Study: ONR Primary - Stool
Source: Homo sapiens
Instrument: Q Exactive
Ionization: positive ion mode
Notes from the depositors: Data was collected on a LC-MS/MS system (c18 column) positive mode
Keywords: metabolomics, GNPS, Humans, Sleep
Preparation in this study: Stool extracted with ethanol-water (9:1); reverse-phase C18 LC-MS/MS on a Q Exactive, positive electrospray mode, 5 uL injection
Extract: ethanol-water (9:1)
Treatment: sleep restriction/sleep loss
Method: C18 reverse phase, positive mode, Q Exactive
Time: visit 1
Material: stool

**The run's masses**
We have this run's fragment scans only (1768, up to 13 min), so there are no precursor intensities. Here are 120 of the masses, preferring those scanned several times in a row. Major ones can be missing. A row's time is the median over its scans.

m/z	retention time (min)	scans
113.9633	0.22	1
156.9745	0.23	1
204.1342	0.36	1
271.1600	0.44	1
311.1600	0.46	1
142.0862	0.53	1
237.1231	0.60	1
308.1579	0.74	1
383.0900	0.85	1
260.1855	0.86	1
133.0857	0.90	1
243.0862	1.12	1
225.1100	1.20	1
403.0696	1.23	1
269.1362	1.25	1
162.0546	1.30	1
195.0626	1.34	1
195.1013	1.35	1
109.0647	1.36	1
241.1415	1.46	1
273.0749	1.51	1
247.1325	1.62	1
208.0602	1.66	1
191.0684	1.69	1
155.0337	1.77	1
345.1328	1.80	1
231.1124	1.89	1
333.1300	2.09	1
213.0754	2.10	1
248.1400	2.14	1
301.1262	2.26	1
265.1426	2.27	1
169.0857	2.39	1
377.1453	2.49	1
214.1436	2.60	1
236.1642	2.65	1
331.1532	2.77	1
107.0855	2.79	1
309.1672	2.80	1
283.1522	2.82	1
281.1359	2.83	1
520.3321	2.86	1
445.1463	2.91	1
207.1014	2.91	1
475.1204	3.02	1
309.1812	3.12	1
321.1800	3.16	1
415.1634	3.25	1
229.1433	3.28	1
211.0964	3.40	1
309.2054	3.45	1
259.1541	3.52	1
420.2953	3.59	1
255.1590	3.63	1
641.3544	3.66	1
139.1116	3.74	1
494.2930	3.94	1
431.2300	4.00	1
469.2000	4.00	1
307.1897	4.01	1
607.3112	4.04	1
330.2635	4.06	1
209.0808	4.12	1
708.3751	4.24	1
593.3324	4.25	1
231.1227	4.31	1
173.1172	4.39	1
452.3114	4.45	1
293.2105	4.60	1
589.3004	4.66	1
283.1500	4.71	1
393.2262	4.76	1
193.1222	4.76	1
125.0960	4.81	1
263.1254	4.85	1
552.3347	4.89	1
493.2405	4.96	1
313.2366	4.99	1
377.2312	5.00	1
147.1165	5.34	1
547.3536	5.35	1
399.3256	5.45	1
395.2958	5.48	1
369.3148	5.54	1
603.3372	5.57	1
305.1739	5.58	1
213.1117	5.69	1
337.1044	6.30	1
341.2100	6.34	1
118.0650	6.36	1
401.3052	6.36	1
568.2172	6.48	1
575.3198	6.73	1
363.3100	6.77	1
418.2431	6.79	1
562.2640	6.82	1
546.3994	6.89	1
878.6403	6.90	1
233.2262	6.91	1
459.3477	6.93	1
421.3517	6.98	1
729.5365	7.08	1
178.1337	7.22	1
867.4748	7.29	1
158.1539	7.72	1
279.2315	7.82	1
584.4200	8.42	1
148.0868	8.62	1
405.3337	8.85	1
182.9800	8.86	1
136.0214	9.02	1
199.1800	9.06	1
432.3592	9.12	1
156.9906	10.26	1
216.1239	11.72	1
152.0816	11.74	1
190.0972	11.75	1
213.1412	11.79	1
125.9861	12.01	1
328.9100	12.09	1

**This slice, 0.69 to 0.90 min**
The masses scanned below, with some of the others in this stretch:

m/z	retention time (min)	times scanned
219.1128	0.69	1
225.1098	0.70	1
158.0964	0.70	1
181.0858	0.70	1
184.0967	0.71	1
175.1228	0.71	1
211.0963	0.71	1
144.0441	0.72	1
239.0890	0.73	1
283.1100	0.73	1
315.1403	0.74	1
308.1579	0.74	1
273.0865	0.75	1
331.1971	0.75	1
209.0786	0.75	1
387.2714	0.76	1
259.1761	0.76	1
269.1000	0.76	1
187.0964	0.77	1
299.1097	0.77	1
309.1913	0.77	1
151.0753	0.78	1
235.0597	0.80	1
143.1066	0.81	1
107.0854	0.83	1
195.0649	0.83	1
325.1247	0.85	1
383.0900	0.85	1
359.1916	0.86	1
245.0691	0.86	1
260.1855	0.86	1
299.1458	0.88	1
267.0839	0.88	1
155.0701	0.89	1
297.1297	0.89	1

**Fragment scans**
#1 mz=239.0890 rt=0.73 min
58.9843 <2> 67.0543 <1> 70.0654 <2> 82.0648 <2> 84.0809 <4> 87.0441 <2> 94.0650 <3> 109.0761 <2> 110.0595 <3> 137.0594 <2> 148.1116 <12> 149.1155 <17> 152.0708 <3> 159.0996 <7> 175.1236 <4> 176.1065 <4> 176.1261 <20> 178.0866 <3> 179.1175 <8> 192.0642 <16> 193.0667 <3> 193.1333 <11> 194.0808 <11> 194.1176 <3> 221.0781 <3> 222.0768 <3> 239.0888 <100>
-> Precursor loses H2O to 221.0781. Fragments with one fitting formula: 109.0761 C6H9N2+, 94.0650 C6H8N+, 87.0441 C4H7O2+, 84.0809 C5H10N+, 70.0654 C4H8N+. Often a marker: 84.0809 (lysine or pipecolate immonium); isomers are possible.

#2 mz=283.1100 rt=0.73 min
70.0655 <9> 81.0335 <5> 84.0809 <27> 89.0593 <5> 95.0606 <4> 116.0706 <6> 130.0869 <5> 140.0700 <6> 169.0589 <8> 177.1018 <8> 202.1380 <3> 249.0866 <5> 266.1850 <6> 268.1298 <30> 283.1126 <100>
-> Fragments with one fitting formula: 116.0706 C5H10NO2+, 89.0593 C4H9O2+, 84.0809 C5H10N+, 81.0335 C5H5O+, 70.0655 C4H8N+. Often a marker: 89.0593 (polyethylene glycol unit), 84.0809 (lysine or pipecolate immonium), 70.0655 (proline immonium); isomers are possible.

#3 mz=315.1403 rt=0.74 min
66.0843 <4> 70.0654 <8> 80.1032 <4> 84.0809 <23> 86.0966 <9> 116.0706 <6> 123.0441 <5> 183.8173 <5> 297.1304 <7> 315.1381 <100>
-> Precursor loses H2O to 297.1304. Fragments with one fitting formula: 123.0441 C7H7O2+, 116.0706 C5H10NO2+, 86.0966 C5H12N+, 84.0809 C5H10N+, 70.0654 C4H8N+. Often a marker: 86.0966 (leucine or isoleucine immonium), 84.0809 (lysine or pipecolate immonium), 70.0654 (proline immonium); isomers are possible.

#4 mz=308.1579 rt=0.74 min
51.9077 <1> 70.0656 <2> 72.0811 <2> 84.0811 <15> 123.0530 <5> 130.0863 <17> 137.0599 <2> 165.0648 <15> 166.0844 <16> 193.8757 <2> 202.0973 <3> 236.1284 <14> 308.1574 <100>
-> Best ion formula, uncertain: C13H23N3NaO4+.

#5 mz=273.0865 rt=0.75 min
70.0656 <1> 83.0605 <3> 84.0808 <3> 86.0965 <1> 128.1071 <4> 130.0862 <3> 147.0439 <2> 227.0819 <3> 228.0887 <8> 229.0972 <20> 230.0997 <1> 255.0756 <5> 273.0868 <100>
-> The ion is C14H13N2O4+.

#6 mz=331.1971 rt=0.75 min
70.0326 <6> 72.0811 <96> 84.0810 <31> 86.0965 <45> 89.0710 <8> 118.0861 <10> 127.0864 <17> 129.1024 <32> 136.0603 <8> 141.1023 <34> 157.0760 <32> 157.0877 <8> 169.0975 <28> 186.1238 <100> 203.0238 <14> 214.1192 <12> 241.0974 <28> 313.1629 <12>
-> Fragment formulas: 186.1238 C8H16N3O2+, 157.0760 C10H9N2+, 141.1023 C7H13N2O+, 129.1024 C6H13N2O+, 86.0965 C5H12N+, 72.0811 C4H10N+. Ion C14H27N4O5+, likely [M+H]+ of C14H26N4O5; structure open. Likely class: Polypeptides.
Ranked candidates for C14H26N4O5 [M+H]+:
- Asn-Val-Val, CC(C)C(NC(=O)C(NC(=O)C(N)CC(N)=O)C(C)C)C(=O)O (53%)
- none of these (47%)

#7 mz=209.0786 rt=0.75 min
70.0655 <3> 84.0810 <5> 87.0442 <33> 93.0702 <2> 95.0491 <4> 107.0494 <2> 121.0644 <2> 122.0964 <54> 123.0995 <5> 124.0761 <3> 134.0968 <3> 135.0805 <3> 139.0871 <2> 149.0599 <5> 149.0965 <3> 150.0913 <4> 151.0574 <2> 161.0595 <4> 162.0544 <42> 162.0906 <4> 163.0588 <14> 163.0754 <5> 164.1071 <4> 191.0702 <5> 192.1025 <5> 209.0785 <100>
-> The ion is C9H14NaO4+. Another ion of the same compound would help confirm this.

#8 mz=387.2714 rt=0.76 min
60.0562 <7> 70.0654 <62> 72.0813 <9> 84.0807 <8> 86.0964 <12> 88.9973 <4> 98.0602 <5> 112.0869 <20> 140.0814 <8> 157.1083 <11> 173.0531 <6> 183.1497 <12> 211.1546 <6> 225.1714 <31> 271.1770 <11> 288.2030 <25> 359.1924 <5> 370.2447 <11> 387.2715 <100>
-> Fragment formulas: 288.2030 C12H26N5O3+, 225.1714 C11H21N4O+, 70.0654 C4H8N+. Ion C17H35N6O4+, likely [M+H]+ of C17H34N6O4; structure open.

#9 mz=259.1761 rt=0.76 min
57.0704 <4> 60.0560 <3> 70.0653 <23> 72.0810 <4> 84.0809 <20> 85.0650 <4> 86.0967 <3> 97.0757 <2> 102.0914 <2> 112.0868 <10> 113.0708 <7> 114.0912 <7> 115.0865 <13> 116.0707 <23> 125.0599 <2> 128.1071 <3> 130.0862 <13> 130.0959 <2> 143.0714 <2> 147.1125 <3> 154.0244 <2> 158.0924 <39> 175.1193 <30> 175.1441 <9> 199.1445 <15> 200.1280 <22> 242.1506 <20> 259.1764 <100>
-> Formula C11H22N4O3, ion [M+H]+. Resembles Arg-C5:0 (CCCCC(=O)NC(CCCNC(=N)N)C(=O)O) but not peak for peak; possibly an isomer.

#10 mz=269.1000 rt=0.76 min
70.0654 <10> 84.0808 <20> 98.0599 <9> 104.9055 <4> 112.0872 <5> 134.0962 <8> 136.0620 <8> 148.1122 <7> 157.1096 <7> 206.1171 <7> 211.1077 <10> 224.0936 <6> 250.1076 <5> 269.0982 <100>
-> Fragments with one fitting formula: 136.0620 C5H6N5+, 134.0962 C9H12N+, 98.0599 C5H8NO+, 84.0808 C5H10N+, 70.0654 C4H8N+. Often a marker: 136.0620 (protonated adenine), 84.0808 (lysine or pipecolate immonium), 70.0654 (proline immonium); isomers are possible.

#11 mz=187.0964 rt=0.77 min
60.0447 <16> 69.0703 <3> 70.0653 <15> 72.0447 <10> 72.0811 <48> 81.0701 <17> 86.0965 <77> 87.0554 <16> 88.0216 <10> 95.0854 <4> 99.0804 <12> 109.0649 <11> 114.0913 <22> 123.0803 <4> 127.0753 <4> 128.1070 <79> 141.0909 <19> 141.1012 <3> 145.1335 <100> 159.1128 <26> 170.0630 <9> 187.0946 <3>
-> Precursor loses CH2O2 to 141.0909. Fragments with one fitting formula: 141.0909 C8H13O2+, 114.0913 C6H12NO+, 99.0804 C6H11O+, 81.0701 C6H9+, 70.0653 C4H8N+. Often a marker: 70.0653 (proline immonium); isomers are possible.

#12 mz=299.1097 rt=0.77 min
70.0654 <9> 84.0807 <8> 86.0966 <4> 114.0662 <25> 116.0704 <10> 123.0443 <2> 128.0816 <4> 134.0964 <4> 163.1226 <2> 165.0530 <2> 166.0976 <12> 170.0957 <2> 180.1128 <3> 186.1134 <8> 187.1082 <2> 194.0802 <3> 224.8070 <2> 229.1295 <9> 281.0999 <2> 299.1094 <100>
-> Fragments with one fitting formula: 166.0976 C8H12N3O+, 116.0704 C5H10NO2+, 114.0662 C4H8N3O+, 84.0807 C5H10N+, 70.0654 C4H8N+. Often a marker: 84.0807 (lysine or pipecolate immonium), 70.0654 (proline immonium); isomers are possible. Tentative formulas, best first: C10H15N6O5+ 0.84. Top candidate: [M+H]+ of C10H14N6O5.

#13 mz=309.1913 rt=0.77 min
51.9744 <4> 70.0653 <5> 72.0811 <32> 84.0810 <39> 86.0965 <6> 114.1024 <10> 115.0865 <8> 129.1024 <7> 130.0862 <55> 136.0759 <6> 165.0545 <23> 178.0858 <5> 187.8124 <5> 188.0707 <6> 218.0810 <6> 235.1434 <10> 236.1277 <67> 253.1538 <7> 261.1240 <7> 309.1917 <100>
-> Fragments with one fitting formula: 130.0862 C6H12NO2+, 115.0865 C5H11N2O+, 114.1024 C5H12N3+, 84.0810 C5H10N+, 72.0811 C4H10N+. Often a marker: 84.0810 (lysine or pipecolate immonium); isomers are possible. Tentative formulas, best first: C15H25N4O3+ 0.65. Top candidate: [M+H]+ of C15H24N4O3.

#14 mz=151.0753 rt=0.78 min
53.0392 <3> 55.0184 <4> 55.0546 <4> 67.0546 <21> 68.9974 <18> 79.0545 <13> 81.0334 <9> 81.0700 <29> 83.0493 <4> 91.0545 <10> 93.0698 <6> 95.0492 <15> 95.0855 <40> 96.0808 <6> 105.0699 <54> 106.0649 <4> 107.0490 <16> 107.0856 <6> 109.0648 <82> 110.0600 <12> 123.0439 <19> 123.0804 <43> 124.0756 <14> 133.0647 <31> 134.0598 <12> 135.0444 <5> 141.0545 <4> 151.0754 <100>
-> The ion is C9H11O2+.

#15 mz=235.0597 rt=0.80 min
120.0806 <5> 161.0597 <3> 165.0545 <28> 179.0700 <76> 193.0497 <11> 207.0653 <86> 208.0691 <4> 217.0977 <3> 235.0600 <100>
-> Precursor loses CO to 207.0653, C2H2O to 193.0497. Best ion formula, uncertain: C12H11O5+.

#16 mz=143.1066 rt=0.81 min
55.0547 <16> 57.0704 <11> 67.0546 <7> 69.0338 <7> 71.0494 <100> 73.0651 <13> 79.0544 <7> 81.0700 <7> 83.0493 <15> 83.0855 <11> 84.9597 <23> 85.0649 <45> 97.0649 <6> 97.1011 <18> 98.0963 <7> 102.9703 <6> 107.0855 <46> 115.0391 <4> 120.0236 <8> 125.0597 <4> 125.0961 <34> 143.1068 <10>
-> Assigned product ions: 125.0961 C8H13O+, 107.0855 C8H11+, 85.0649 C5H9O+, 71.0494 C4H7O+. The ion is C8H15O2+.

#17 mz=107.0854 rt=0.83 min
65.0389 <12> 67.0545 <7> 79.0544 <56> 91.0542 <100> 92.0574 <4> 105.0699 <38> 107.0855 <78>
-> Fragments: 91.0542 C7H7+, 79.0544 C6H7+, 65.0389 C5H5+. The ion is C8H11+.

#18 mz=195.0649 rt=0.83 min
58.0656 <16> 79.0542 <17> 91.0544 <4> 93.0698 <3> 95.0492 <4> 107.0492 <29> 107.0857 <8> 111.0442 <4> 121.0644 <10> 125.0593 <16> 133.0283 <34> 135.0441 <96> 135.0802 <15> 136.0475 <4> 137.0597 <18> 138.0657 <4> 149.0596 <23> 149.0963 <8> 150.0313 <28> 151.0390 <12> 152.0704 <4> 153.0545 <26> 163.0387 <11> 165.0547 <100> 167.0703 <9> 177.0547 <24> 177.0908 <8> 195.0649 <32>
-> Ion C10H11O4+, likely [M+H]+ of C10H10O4; structure open.

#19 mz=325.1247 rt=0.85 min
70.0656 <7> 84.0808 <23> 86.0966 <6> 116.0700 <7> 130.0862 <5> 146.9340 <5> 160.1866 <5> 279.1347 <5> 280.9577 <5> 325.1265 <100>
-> Fragments with one fitting formula: 130.0862 C6H12NO2+, 116.0700 C5H10NO2+, 86.0966 C5H12N+, 84.0808 C5H10N+, 70.0656 C4H8N+. Often a marker: 86.0966 (leucine or isoleucine immonium), 84.0808 (lysine or pipecolate immonium), 70.0656 (proline immonium); isomers are possible.

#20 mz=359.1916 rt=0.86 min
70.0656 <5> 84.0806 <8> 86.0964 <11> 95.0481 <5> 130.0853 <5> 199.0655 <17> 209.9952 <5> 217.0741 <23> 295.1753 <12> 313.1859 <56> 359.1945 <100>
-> Precursor loses CH2O2 to 313.1859, CH2O2 + H2O to 295.1753. Fragments with one fitting formula: 86.0964 C5H12N+, 84.0806 C5H10N+, 70.0656 C4H8N+. Often a marker: 86.0964 (leucine or isoleucine immonium); isomers are possible.

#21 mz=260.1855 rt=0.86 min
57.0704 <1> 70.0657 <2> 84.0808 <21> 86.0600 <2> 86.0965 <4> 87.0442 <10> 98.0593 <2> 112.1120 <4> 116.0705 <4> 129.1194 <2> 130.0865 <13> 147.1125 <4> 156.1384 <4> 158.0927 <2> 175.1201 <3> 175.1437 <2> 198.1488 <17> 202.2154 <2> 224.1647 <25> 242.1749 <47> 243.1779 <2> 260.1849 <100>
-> The ion is C13H26NO4+.

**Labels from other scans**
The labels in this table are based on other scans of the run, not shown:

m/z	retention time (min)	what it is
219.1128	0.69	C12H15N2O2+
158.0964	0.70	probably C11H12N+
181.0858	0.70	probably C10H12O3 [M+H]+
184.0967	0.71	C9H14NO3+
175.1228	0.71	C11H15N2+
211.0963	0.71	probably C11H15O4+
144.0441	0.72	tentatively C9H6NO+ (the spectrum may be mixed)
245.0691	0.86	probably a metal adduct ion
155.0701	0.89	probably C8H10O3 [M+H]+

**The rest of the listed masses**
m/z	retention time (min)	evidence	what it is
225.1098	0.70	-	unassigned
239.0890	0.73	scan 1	unassigned
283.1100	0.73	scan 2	unassigned
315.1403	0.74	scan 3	unassigned
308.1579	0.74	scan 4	tentatively C13H23N3NaO4+
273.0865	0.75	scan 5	C14H13N2O4+
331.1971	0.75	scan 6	probably C14H26N4O5 [M+H]+
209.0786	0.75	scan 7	probably C9H14NaO4+
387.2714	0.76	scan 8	probably C17H34N6O4 [M+H]+
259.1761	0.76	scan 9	tentatively Arg-C5:0 or an isomer, C11H22N4O3 [M+H]+
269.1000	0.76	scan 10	unassigned
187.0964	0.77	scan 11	unassigned
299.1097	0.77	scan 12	unassigned
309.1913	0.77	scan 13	unassigned
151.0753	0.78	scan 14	C9H11O2+
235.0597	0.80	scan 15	tentatively C12H11O5+
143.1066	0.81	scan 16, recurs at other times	C8H15O2+ (perhaps background, or a peak's tail)
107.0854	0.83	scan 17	C8H11+
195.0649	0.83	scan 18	probably C10H10O4 [M+H]+
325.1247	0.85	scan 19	unassigned
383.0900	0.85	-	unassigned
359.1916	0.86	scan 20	unassigned
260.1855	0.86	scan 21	C13H26NO4+
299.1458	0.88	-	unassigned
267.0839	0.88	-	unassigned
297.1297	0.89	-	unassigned